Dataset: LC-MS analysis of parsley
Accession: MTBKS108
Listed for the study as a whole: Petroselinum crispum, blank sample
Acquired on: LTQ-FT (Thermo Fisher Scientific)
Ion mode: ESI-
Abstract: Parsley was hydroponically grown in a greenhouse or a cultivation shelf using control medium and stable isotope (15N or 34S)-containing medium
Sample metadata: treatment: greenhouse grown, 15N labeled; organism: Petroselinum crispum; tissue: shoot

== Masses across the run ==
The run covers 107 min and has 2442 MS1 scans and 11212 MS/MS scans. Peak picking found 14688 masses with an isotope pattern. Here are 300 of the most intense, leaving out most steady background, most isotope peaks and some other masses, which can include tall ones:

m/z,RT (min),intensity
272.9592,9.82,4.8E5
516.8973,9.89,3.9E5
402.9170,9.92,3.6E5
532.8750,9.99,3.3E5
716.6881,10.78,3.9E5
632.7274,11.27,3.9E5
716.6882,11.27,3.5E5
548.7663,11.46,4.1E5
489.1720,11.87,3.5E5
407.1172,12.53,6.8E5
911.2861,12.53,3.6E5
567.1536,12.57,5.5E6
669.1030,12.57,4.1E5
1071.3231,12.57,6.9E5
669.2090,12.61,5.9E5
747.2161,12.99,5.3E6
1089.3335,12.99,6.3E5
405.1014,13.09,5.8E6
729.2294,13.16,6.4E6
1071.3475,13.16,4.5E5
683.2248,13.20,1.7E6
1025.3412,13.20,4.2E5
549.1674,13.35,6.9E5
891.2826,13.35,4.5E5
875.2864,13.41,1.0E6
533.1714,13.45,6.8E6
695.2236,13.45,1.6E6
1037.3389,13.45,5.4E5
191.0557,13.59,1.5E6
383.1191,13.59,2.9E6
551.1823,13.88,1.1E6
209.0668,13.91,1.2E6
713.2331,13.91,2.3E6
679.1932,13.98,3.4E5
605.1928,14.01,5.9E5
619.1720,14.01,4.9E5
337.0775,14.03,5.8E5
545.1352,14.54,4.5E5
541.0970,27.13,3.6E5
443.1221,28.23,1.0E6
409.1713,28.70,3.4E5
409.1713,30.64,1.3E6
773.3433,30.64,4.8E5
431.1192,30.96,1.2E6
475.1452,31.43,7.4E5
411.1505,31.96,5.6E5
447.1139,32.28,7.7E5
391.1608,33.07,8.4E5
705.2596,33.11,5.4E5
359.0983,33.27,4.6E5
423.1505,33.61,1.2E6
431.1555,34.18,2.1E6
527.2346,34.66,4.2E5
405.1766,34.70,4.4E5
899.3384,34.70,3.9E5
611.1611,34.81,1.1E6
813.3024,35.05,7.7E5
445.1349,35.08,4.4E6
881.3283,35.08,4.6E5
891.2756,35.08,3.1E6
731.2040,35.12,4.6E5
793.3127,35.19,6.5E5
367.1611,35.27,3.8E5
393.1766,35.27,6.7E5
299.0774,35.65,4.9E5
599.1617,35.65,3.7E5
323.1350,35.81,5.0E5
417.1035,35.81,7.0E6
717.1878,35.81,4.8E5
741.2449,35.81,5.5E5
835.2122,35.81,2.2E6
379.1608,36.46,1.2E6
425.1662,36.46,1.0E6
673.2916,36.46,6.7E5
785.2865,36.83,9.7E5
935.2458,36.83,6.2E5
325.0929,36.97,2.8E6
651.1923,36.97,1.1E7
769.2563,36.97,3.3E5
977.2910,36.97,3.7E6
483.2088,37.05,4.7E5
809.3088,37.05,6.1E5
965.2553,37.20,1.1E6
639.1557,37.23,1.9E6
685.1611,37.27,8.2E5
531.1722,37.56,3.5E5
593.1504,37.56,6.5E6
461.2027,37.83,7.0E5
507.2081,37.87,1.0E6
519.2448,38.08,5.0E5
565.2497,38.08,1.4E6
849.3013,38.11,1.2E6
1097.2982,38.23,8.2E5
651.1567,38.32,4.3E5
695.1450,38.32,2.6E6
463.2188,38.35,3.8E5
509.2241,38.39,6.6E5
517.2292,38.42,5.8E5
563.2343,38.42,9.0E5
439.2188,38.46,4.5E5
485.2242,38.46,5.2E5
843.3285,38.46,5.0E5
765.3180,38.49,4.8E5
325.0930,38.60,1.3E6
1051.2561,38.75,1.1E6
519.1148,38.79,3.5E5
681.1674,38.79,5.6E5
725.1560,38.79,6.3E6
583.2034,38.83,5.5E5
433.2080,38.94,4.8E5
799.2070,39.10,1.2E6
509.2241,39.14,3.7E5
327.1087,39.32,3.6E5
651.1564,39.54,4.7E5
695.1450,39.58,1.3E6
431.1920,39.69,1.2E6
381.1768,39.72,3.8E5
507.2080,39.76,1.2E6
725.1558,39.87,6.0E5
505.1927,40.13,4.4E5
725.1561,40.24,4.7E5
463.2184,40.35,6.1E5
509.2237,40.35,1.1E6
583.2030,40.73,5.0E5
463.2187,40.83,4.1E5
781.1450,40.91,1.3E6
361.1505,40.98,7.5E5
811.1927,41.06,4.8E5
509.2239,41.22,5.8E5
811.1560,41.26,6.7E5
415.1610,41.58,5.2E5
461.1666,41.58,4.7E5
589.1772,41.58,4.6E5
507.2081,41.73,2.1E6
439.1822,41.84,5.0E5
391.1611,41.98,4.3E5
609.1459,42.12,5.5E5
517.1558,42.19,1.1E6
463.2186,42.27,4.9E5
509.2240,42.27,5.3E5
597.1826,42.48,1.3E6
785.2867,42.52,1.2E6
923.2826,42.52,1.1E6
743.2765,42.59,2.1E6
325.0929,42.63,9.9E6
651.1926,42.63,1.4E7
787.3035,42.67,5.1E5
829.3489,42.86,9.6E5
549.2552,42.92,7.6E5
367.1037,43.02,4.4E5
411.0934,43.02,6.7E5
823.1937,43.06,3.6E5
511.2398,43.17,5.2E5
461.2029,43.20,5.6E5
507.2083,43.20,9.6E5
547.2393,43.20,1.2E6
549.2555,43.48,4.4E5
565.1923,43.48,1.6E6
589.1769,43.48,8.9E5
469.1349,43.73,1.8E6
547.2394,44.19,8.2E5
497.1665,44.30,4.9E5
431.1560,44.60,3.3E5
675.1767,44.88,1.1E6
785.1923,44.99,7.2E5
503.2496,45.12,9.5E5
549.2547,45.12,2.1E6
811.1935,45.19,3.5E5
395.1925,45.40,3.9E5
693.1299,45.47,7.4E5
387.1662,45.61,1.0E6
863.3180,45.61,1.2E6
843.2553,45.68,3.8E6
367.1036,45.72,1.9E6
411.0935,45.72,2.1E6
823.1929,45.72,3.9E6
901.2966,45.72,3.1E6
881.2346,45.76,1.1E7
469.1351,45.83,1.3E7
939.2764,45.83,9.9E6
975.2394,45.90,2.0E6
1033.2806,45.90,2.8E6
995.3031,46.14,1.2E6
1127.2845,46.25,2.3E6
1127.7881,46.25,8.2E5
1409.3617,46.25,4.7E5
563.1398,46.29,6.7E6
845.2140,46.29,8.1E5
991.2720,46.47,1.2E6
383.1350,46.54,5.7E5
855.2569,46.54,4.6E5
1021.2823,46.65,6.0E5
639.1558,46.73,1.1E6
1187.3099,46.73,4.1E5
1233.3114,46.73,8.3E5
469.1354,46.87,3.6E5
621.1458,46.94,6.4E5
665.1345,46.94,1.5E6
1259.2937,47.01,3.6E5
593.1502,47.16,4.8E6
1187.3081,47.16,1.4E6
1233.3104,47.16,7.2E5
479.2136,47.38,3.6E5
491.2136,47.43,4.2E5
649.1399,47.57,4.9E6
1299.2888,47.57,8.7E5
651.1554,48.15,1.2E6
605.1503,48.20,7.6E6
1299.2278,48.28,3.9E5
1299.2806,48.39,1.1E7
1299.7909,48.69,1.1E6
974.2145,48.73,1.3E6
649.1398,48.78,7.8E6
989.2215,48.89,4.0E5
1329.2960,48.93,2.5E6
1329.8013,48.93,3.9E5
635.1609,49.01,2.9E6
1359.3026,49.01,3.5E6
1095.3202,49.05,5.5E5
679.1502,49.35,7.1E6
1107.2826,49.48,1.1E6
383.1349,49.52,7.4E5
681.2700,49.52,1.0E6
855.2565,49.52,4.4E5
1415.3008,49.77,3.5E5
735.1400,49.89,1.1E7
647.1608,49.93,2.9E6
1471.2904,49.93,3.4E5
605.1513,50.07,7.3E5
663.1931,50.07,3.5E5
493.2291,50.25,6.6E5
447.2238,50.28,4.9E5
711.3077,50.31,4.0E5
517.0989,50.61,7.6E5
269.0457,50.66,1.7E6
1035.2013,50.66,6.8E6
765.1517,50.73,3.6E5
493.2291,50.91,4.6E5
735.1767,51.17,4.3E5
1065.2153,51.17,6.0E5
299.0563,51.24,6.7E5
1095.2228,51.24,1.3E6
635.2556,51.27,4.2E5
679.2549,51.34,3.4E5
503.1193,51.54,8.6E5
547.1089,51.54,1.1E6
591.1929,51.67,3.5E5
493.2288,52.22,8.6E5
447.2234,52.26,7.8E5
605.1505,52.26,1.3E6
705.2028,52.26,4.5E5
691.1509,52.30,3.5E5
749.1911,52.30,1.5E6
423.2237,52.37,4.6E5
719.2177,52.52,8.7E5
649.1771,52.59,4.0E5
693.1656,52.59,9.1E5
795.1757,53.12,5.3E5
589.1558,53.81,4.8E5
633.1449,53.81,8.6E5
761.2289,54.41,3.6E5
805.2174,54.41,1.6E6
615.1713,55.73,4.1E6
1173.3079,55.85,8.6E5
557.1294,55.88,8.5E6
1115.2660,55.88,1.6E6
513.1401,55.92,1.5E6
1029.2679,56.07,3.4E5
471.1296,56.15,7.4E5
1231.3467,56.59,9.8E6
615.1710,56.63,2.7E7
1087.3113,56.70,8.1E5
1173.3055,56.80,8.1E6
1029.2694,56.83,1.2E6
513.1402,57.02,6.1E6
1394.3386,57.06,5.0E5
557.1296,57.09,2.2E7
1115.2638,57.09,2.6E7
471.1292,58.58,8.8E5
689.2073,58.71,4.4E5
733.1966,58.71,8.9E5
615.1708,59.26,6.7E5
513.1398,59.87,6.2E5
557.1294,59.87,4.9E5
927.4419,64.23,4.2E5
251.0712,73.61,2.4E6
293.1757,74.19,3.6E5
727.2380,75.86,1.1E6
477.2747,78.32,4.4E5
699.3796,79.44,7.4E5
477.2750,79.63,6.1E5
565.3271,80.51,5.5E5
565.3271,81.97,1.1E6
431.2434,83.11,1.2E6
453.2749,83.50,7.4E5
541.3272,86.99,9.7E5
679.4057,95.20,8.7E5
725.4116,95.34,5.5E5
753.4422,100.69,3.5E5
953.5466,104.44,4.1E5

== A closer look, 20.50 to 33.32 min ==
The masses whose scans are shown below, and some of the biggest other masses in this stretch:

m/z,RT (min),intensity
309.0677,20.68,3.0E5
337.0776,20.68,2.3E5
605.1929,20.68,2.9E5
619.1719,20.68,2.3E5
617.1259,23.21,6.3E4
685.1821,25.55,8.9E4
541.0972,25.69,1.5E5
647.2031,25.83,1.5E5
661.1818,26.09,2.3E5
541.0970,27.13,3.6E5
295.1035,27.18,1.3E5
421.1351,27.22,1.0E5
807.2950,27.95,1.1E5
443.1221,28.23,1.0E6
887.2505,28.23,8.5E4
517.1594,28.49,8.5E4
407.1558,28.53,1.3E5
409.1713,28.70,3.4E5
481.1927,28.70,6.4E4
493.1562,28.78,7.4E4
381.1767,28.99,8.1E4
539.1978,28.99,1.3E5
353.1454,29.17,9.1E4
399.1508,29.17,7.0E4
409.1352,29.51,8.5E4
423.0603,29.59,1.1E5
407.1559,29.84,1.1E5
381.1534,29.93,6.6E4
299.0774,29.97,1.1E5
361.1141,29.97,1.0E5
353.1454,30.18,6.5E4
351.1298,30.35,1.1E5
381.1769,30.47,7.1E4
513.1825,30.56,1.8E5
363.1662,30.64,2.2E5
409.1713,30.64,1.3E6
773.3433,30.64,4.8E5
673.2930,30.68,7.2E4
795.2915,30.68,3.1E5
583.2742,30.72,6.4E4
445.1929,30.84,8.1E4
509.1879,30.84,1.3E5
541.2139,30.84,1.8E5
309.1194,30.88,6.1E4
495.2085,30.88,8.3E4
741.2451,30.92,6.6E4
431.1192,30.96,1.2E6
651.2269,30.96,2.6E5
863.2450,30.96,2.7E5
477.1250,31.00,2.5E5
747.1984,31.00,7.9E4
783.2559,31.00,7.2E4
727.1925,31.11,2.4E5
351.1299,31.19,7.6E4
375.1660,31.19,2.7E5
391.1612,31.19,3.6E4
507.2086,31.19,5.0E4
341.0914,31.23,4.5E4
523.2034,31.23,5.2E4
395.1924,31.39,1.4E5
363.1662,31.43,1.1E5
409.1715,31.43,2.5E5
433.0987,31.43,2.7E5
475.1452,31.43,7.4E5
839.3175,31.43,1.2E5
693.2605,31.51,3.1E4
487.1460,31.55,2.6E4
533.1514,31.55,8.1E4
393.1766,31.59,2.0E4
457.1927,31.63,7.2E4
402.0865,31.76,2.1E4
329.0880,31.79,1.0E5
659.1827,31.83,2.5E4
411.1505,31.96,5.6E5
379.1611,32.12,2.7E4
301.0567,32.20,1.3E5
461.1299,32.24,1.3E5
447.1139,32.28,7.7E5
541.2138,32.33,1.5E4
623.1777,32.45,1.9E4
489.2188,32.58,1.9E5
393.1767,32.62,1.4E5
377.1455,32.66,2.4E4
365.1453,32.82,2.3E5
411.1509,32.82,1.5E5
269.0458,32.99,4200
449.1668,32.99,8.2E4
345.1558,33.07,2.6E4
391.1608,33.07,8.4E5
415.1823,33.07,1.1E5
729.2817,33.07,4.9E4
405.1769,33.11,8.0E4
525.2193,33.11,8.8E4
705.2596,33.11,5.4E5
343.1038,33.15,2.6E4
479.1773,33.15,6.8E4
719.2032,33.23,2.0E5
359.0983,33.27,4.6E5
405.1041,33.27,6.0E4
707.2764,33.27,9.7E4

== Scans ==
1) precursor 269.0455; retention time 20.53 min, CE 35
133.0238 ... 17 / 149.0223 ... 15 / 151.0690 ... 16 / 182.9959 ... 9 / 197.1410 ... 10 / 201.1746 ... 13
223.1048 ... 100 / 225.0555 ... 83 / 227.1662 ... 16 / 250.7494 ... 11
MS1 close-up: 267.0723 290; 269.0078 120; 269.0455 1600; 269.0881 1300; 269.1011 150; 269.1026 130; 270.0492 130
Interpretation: Ion formula probably C15H9O5-. Some main peaks are unassigned, so the spectrum may be mixed. The spectrum may be mixed.

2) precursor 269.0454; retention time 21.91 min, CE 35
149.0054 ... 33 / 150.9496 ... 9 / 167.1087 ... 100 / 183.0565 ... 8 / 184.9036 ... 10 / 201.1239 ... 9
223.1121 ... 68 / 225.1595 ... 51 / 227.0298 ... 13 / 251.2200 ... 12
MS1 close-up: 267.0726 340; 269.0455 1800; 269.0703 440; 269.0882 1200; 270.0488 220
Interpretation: Ion formula probably C15H9O5-. Some main peaks are unassigned, so the spectrum may be mixed. The spectrum may be mixed.

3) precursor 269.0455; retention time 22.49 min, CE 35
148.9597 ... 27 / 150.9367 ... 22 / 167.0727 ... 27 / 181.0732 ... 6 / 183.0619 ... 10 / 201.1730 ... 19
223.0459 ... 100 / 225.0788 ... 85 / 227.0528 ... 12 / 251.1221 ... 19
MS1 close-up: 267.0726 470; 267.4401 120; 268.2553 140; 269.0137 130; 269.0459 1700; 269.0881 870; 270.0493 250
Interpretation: Ion formula probably C15H9O5-. Some main peaks are unassigned, so the spectrum may be mixed.

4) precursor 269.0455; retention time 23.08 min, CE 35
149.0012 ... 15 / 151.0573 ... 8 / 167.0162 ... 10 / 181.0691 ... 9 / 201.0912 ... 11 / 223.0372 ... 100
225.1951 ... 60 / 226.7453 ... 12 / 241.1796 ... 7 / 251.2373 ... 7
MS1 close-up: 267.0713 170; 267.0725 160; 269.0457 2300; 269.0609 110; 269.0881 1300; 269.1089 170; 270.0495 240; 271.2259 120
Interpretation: Ion formula C15H9O5-; adduct and structure open. This scan alone may not settle the call.

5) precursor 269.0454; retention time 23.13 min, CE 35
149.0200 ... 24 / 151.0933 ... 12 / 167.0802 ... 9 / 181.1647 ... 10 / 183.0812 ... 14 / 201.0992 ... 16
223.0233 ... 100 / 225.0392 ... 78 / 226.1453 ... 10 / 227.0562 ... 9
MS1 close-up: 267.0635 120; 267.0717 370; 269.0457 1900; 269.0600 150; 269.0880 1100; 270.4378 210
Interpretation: Ion formula C15H9O5-; adduct and structure open. This scan alone may not settle the call. Some main peaks are unassigned, so the spectrum may be mixed.

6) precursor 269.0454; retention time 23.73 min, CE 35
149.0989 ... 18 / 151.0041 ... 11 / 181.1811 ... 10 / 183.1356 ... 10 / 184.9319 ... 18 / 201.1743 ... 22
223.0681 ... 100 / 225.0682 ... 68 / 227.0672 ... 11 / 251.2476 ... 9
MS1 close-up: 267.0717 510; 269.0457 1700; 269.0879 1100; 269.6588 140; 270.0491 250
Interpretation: Ion formula probably C15H9O5-. Some main peaks are unassigned, so the spectrum may be mixed.

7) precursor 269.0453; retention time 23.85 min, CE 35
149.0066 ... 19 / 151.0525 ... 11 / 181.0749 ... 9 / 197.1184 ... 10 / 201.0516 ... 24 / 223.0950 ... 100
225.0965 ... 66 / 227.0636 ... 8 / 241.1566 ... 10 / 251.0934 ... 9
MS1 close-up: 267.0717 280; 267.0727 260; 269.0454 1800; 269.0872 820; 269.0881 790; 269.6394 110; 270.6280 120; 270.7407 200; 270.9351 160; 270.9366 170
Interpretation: Ion formula probably C15H9O5-. Some main peaks are unassigned, so the spectrum may be mixed. The spectrum may be mixed.

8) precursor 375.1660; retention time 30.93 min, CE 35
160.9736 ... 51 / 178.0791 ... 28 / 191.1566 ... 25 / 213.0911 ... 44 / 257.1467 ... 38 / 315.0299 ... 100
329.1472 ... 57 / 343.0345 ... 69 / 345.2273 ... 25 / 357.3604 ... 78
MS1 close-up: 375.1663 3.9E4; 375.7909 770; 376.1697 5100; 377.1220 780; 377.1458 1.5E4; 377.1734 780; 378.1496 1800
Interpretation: Ion formula probably C17H27O9-. This scan alone may not settle the call. Some main peaks are unassigned, so the spectrum may be mixed.

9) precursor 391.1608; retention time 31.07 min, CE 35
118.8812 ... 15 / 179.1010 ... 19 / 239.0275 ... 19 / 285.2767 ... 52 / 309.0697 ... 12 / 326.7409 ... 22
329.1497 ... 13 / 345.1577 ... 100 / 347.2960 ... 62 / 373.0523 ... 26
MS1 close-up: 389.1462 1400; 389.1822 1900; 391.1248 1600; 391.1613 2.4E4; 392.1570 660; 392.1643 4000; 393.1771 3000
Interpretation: Ion formula probably C17H27O10-. Some main peaks are unassigned, so the spectrum may be mixed.

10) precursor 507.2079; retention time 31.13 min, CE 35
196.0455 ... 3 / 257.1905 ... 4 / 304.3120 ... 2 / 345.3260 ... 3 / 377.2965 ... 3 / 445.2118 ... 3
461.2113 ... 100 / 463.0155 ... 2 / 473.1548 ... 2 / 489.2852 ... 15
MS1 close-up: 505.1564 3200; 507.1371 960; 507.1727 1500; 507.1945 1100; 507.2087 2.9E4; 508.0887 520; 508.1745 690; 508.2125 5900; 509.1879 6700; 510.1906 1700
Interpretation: Ion formula probably C22H35O13-. Some main peaks are unassigned, so the spectrum may be mixed.

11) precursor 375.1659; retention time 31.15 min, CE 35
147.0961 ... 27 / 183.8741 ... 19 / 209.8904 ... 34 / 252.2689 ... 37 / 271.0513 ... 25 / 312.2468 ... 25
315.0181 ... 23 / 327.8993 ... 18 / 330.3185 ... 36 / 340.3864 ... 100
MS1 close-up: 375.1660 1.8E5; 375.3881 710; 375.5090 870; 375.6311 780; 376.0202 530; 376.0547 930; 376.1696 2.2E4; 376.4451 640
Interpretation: Ion formula probably C17H27O9-. This scan alone may not settle the call. Some main peaks are unassigned, so the spectrum may be mixed.

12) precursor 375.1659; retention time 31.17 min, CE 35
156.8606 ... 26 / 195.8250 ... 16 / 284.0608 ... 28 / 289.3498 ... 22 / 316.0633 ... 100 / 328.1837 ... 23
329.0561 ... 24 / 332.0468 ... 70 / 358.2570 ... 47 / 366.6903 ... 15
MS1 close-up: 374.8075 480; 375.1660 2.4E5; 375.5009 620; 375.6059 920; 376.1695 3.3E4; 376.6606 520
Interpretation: Ion formula probably C17H27O9-. This scan alone may not settle the call. Some main peaks are unassigned, so the spectrum may be mixed.

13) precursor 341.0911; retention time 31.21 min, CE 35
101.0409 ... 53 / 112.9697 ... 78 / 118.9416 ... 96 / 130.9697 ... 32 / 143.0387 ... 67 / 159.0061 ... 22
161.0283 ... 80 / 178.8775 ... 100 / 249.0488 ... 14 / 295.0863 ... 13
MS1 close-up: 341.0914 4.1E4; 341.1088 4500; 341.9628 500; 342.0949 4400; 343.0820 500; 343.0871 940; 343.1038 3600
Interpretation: Precursor loses CH2O2 to 295.0863, C6H12O6 to 161.0283.

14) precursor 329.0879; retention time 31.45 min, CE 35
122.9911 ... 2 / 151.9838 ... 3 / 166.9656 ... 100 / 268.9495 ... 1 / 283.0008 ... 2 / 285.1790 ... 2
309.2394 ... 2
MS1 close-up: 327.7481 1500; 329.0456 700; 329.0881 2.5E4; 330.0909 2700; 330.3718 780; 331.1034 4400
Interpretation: Ranked ion formulas (unconfirmed): C8H18N4O8P- 0.11.

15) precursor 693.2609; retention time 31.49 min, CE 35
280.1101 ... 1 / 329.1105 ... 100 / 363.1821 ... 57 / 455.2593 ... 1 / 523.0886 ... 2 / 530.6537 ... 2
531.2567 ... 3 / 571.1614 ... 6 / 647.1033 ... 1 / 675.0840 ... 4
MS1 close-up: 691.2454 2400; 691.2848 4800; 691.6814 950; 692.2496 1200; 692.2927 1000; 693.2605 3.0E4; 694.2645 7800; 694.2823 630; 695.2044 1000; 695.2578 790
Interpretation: Ranked ion formulas (unconfirmed): C24H46N4O17P- 0.45.

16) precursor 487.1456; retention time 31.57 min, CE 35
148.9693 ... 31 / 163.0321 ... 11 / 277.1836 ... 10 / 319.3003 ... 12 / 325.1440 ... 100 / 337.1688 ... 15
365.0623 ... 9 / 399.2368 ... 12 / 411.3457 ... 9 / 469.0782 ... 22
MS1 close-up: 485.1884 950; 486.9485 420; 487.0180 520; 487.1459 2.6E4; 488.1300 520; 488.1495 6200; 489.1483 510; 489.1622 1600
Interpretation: Ion formula probably C21H27O13-. This scan alone may not settle the call.

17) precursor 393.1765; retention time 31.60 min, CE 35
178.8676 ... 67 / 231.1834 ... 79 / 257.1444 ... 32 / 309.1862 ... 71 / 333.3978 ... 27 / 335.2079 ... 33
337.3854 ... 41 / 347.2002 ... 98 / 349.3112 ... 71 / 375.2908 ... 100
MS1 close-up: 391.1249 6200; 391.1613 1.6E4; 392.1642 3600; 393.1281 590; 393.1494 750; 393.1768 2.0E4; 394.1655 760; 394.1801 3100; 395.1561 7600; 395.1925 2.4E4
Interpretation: Ion formula probably C17H29O10-. Another ion of the same compound would help confirm this. Some main peaks are unassigned, so the spectrum may be mixed.

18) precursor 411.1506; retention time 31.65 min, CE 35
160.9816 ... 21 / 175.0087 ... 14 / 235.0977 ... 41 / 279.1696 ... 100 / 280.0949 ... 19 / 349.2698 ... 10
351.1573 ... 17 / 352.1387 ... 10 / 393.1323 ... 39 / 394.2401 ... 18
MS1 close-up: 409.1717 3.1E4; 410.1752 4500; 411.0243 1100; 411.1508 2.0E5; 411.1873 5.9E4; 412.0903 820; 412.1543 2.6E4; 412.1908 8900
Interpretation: Ion formula probably C16H27O12-. This scan alone may not settle the call. Some main peaks are unassigned, so the spectrum may be mixed.

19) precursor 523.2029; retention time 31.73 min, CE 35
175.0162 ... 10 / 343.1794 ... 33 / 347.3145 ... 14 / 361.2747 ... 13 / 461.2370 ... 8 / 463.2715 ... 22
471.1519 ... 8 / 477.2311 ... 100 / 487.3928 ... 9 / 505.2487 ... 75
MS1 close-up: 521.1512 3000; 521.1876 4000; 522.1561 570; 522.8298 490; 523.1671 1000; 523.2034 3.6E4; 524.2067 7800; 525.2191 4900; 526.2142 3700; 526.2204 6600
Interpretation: Ion formula probably C22H35O14-. This scan alone may not settle the call. Some main peaks are unassigned, so the spectrum may be mixed.

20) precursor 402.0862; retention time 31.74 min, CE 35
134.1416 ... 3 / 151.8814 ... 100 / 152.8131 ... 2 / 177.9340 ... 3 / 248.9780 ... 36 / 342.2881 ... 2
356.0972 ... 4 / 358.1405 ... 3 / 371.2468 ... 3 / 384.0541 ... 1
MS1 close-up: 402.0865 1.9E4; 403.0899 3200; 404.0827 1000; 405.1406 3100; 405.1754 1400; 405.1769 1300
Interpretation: Reads as inorganic or metal-containing ion.

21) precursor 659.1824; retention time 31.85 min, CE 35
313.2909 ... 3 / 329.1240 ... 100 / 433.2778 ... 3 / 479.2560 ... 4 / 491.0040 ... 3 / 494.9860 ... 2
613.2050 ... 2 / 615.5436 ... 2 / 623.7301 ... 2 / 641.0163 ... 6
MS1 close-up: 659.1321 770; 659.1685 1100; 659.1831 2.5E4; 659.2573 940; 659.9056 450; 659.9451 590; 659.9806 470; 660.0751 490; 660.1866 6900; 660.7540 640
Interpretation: Ion formula C28H35O18-; adduct and structure open. This scan alone may not settle the call.
Fragment ions:
- 329.1240: C15H21O8-
Possible structures for C28H38O19 [M-H-H2O]- (probability):
- Sucrose octaacetate, CC(=O)OCC1OC(OC2(COC(C)=O)OC(COC(C)=O)C(OC(C)=O)C2OC(C)=O)C(OC(C)=O)C(OC(C)=O)C1OC(C)=O, p=0.10
- something else, p=0.90

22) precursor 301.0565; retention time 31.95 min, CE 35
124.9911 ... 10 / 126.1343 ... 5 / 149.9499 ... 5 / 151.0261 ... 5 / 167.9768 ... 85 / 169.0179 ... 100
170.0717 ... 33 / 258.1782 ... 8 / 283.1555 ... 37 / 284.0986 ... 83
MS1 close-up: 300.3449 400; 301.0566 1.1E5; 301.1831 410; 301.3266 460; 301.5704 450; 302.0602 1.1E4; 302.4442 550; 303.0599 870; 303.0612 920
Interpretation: Ion formula C12H13O9-; adduct and structure open. This scan alone may not settle the call. Some main peaks are unassigned, so the spectrum may be mixed.

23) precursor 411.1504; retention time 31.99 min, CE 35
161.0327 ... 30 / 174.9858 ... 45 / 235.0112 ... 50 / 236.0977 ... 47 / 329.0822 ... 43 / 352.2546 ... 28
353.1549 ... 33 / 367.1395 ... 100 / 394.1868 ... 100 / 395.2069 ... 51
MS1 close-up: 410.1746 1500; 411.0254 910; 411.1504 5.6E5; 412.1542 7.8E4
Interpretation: Ion formula probably C16H27O12-. This scan alone may not settle the call. Some main peaks are unassigned, so the spectrum may be mixed.

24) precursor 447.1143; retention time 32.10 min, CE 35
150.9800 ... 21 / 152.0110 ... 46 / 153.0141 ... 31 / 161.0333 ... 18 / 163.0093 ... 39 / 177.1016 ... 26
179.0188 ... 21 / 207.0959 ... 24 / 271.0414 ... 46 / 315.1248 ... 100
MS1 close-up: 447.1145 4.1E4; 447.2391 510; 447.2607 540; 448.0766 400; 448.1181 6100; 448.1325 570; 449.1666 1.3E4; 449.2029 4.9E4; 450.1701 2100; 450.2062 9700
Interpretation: Ion formula probably C18H23O13-. This scan alone may not settle the call. Some main peaks are unassigned, so the spectrum may be mixed.

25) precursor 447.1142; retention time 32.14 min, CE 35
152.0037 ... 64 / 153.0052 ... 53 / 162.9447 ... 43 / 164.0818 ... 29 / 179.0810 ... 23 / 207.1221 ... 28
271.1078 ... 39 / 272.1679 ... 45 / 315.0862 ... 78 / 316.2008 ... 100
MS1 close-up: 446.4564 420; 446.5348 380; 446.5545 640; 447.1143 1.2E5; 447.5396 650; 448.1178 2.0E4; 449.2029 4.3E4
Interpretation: Ion formula probably C18H23O13-. This scan alone may not settle the call. Some main peaks are unassigned, so the spectrum may be mixed.

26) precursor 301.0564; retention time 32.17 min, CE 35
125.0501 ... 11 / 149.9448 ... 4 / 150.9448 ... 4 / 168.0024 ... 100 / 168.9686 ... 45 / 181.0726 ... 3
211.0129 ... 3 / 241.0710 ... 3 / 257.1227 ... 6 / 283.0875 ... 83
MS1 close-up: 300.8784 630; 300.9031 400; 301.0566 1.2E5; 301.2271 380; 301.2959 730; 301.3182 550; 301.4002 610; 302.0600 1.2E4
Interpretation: Ion formula C12H13O9-; adduct and structure open. This scan alone may not settle the call. Some main peaks are unassigned, so the spectrum may be mixed.

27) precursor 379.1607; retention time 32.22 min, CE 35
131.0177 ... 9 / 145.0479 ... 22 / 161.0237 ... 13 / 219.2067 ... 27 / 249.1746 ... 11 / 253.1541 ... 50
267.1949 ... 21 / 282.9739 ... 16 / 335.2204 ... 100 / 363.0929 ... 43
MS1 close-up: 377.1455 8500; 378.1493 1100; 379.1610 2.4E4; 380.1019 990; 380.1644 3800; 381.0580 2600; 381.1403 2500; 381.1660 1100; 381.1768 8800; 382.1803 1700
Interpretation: Ion formula probably C16H27O10-. Some main peaks are unassigned, so the spectrum may be mixed.

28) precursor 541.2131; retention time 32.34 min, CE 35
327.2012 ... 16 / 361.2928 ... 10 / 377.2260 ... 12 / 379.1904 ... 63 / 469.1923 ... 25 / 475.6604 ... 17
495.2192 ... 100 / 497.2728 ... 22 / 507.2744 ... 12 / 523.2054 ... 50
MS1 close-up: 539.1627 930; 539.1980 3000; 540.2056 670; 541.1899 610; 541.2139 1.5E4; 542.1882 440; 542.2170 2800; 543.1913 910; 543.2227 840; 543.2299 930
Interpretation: Ranked ion formulas (unconfirmed): C30H32F3N2O2S- 0.44.

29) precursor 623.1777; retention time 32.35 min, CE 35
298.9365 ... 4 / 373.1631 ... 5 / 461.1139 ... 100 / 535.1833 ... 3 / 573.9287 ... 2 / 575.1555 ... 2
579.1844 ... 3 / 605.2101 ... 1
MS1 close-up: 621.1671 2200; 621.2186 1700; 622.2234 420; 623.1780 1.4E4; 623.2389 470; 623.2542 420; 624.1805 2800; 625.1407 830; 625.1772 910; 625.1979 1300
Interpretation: Ranked ion formulas (unconfirmed): C24H35N2O15S- 0.28.

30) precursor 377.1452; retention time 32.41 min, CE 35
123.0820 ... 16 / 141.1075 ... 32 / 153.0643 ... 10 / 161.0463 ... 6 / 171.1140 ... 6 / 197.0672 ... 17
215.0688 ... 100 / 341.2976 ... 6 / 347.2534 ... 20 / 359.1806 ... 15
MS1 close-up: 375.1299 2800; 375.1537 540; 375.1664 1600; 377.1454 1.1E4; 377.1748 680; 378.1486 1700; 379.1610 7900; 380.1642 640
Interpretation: Unknown.

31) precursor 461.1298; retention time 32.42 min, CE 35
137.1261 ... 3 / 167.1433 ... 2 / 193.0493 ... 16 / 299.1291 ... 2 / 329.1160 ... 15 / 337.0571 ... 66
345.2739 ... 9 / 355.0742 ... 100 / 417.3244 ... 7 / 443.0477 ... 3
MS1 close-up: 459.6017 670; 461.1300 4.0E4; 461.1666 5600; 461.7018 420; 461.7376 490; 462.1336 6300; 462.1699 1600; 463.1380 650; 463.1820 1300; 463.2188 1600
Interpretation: Unassigned.

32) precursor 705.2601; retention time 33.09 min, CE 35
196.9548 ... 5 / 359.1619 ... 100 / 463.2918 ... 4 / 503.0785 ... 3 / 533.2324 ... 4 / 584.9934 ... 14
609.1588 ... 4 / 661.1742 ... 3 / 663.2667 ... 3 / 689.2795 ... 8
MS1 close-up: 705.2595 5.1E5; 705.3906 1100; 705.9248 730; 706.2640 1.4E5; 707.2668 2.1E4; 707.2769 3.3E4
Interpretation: Ion formula probably C31H45O18-. This scan alone may not settle the call.

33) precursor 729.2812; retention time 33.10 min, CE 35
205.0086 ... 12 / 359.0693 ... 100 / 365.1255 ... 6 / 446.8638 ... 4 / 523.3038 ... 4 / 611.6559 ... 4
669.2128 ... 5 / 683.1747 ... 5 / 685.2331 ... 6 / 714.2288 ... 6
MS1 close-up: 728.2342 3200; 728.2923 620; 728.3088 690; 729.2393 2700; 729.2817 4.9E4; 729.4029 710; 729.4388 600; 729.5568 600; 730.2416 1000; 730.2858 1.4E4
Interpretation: C30H40F3N8O10- fits the precursor's mass; [M-H]- of C30H41F3N8O10. Structure not assigned.
Fragment ions:
- 669.2128: C28H32F3N6O10-

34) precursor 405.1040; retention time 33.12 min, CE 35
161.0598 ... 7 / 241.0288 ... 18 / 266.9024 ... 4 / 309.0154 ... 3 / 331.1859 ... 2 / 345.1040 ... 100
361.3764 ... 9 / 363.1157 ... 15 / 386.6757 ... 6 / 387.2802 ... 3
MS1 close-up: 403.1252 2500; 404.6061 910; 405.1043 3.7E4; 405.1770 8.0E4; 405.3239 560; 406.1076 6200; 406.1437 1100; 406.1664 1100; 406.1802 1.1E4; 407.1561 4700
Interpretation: Ion formula probably C16H21O12-. Another ion of the same compound would help confirm this. The spectrum may be mixed.

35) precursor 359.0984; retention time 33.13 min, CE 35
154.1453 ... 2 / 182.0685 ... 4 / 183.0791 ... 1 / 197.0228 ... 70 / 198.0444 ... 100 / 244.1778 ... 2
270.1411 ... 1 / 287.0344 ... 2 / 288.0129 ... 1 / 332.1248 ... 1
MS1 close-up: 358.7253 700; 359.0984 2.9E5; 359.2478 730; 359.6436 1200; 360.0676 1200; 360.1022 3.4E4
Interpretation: Ion formula C15H19O10-; adduct and structure open. This scan alone may not settle the call. Some main peaks are unassigned, so the spectrum may be mixed.

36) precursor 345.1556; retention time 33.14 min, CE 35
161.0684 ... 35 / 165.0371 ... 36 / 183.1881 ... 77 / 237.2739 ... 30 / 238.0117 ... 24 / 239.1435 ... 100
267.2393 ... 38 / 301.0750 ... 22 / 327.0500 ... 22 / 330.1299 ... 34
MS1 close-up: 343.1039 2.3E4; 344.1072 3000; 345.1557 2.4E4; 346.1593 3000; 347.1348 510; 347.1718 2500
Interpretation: Ion formula probably C16H25O8-. Another ion of the same compound would help confirm this. Some main peaks are unassigned, so the spectrum may be mixed.

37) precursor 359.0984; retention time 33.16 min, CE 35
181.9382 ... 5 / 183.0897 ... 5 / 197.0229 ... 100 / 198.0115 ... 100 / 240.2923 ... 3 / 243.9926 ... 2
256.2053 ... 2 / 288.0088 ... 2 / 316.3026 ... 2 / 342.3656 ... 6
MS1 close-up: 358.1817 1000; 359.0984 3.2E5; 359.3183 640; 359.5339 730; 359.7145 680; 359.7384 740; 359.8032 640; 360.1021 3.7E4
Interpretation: Ion formula C15H19O10-; adduct and structure open. This scan alone may not settle the call. Some main peaks are unassigned, so the spectrum may be mixed.

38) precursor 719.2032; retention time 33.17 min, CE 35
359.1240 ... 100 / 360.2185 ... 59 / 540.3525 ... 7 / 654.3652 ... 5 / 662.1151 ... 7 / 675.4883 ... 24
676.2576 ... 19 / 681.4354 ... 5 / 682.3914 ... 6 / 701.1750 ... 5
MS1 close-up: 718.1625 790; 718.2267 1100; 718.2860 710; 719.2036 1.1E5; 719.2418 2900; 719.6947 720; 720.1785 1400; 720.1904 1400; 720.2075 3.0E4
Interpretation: Ranked ion formulas (unconfirmed): C43H31N2O9- 0.27.

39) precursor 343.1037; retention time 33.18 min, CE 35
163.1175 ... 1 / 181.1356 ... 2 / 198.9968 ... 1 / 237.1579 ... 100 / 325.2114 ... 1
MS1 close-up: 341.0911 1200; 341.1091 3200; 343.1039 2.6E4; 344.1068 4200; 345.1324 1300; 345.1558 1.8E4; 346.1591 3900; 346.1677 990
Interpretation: Ion formula probably C15H19O9-. This scan alone may not settle the call. Some main peaks are unassigned, so the spectrum may be mixed.

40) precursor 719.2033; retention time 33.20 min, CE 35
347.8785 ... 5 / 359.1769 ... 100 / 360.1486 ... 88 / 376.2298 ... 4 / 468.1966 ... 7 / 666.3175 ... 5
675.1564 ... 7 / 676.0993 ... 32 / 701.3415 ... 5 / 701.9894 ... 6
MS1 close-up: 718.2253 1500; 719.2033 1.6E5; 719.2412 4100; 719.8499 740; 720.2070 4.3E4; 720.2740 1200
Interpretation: Ion formula probably C30H39O20-. This scan alone may not settle the call.

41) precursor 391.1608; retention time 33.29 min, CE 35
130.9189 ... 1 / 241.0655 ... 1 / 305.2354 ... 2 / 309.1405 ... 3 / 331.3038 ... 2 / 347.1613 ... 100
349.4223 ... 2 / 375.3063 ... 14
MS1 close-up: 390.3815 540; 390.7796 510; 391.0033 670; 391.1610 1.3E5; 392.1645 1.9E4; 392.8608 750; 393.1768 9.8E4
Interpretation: Ion formula C17H27O10-; adduct and structure open. This scan alone may not settle the call. Some main peaks are unassigned, so the spectrum may be mixed.

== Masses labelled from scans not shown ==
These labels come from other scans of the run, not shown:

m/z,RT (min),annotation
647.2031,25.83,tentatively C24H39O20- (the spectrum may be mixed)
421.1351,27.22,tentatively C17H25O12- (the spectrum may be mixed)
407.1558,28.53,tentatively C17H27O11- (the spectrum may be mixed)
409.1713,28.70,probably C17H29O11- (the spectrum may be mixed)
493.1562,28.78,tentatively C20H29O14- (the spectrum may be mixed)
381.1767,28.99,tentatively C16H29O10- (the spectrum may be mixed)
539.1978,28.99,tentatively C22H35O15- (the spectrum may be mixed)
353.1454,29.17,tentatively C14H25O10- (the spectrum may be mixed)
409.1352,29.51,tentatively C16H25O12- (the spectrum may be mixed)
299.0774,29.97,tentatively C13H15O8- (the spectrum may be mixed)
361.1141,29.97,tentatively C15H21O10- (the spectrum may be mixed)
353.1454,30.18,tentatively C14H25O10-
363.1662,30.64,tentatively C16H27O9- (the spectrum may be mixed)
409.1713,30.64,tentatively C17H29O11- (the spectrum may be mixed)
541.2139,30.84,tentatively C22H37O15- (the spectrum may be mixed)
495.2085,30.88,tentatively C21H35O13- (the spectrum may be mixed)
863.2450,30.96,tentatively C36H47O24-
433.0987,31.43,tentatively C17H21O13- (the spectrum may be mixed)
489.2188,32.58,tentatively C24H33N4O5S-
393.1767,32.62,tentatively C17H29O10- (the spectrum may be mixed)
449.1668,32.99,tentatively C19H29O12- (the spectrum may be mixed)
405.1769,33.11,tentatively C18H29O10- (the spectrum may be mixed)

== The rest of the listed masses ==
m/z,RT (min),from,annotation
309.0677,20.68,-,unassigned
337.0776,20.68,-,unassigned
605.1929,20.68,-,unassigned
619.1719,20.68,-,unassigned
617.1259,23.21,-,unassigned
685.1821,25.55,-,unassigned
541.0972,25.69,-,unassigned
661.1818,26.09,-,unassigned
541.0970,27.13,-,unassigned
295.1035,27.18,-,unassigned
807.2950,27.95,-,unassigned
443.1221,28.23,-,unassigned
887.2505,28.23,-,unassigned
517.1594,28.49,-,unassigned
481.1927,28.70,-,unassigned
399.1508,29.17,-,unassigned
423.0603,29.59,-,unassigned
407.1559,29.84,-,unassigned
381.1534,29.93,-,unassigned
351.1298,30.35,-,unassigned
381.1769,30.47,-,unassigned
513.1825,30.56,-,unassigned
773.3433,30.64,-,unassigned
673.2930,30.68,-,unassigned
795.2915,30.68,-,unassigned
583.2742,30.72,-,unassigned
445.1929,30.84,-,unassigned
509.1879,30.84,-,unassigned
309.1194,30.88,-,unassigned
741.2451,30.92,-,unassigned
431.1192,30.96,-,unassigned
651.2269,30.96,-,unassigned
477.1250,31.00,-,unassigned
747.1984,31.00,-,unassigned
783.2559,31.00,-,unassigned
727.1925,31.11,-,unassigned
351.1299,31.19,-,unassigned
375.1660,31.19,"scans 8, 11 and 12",tentatively C17H27O9- (the spectrum may be mixed)
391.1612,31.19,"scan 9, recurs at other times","tentatively C17H27O10- (the spectrum may be mixed) (perhaps background, or a peak's tail)"
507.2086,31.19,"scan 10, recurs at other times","tentatively C22H35O13- (the spectrum may be mixed) (perhaps background, or a peak's tail)"
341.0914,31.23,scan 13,unassigned
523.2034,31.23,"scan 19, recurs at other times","tentatively C22H35O14- (the spectrum may be mixed) (perhaps background, or a peak's tail)"
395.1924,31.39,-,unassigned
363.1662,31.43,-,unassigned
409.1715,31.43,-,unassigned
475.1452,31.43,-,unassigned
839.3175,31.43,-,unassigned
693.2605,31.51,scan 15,unassigned
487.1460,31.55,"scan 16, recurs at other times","tentatively C21H27O13- (perhaps background, or a peak's tail)"
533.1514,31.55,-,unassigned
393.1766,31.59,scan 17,tentatively C17H29O10- (the spectrum may be mixed)
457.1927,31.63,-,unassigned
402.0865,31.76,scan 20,probably an inorganic or metal-containing ion
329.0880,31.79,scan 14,unassigned
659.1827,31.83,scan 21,probably C28H35O18-
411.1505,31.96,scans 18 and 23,tentatively C16H27O12- (the spectrum may be mixed)
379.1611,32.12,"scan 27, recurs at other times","tentatively C16H27O10- (the spectrum may be mixed) (perhaps background, or a peak's tail)"
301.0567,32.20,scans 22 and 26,probably C12H13O9- (the spectrum may be mixed)
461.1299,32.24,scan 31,unassigned
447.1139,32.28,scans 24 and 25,tentatively C18H23O13- (the spectrum may be mixed)
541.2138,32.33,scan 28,unassigned
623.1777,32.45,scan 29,unassigned
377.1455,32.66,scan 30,unassigned
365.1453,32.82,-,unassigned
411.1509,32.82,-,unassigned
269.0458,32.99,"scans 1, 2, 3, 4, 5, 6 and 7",tentatively C15H9O5- (the spectrum may be mixed)
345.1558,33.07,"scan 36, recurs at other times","tentatively C16H25O8- (the spectrum may be mixed) (perhaps background, or a peak's tail)"
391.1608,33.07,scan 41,probably C17H27O10- (the spectrum may be mixed)
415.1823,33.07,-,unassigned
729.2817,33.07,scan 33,probably C30H41F3N8O10 [M-H]-
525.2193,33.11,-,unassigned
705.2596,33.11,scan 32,tentatively C31H45O18-
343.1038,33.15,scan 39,tentatively C15H19O9- (the spectrum may be mixed)
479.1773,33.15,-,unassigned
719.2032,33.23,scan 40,tentatively C30H39O20-
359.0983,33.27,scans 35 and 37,probably C15H19O10- (the spectrum may be mixed)
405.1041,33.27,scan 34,tentatively C16H21O12- (the spectrum may be mixed)
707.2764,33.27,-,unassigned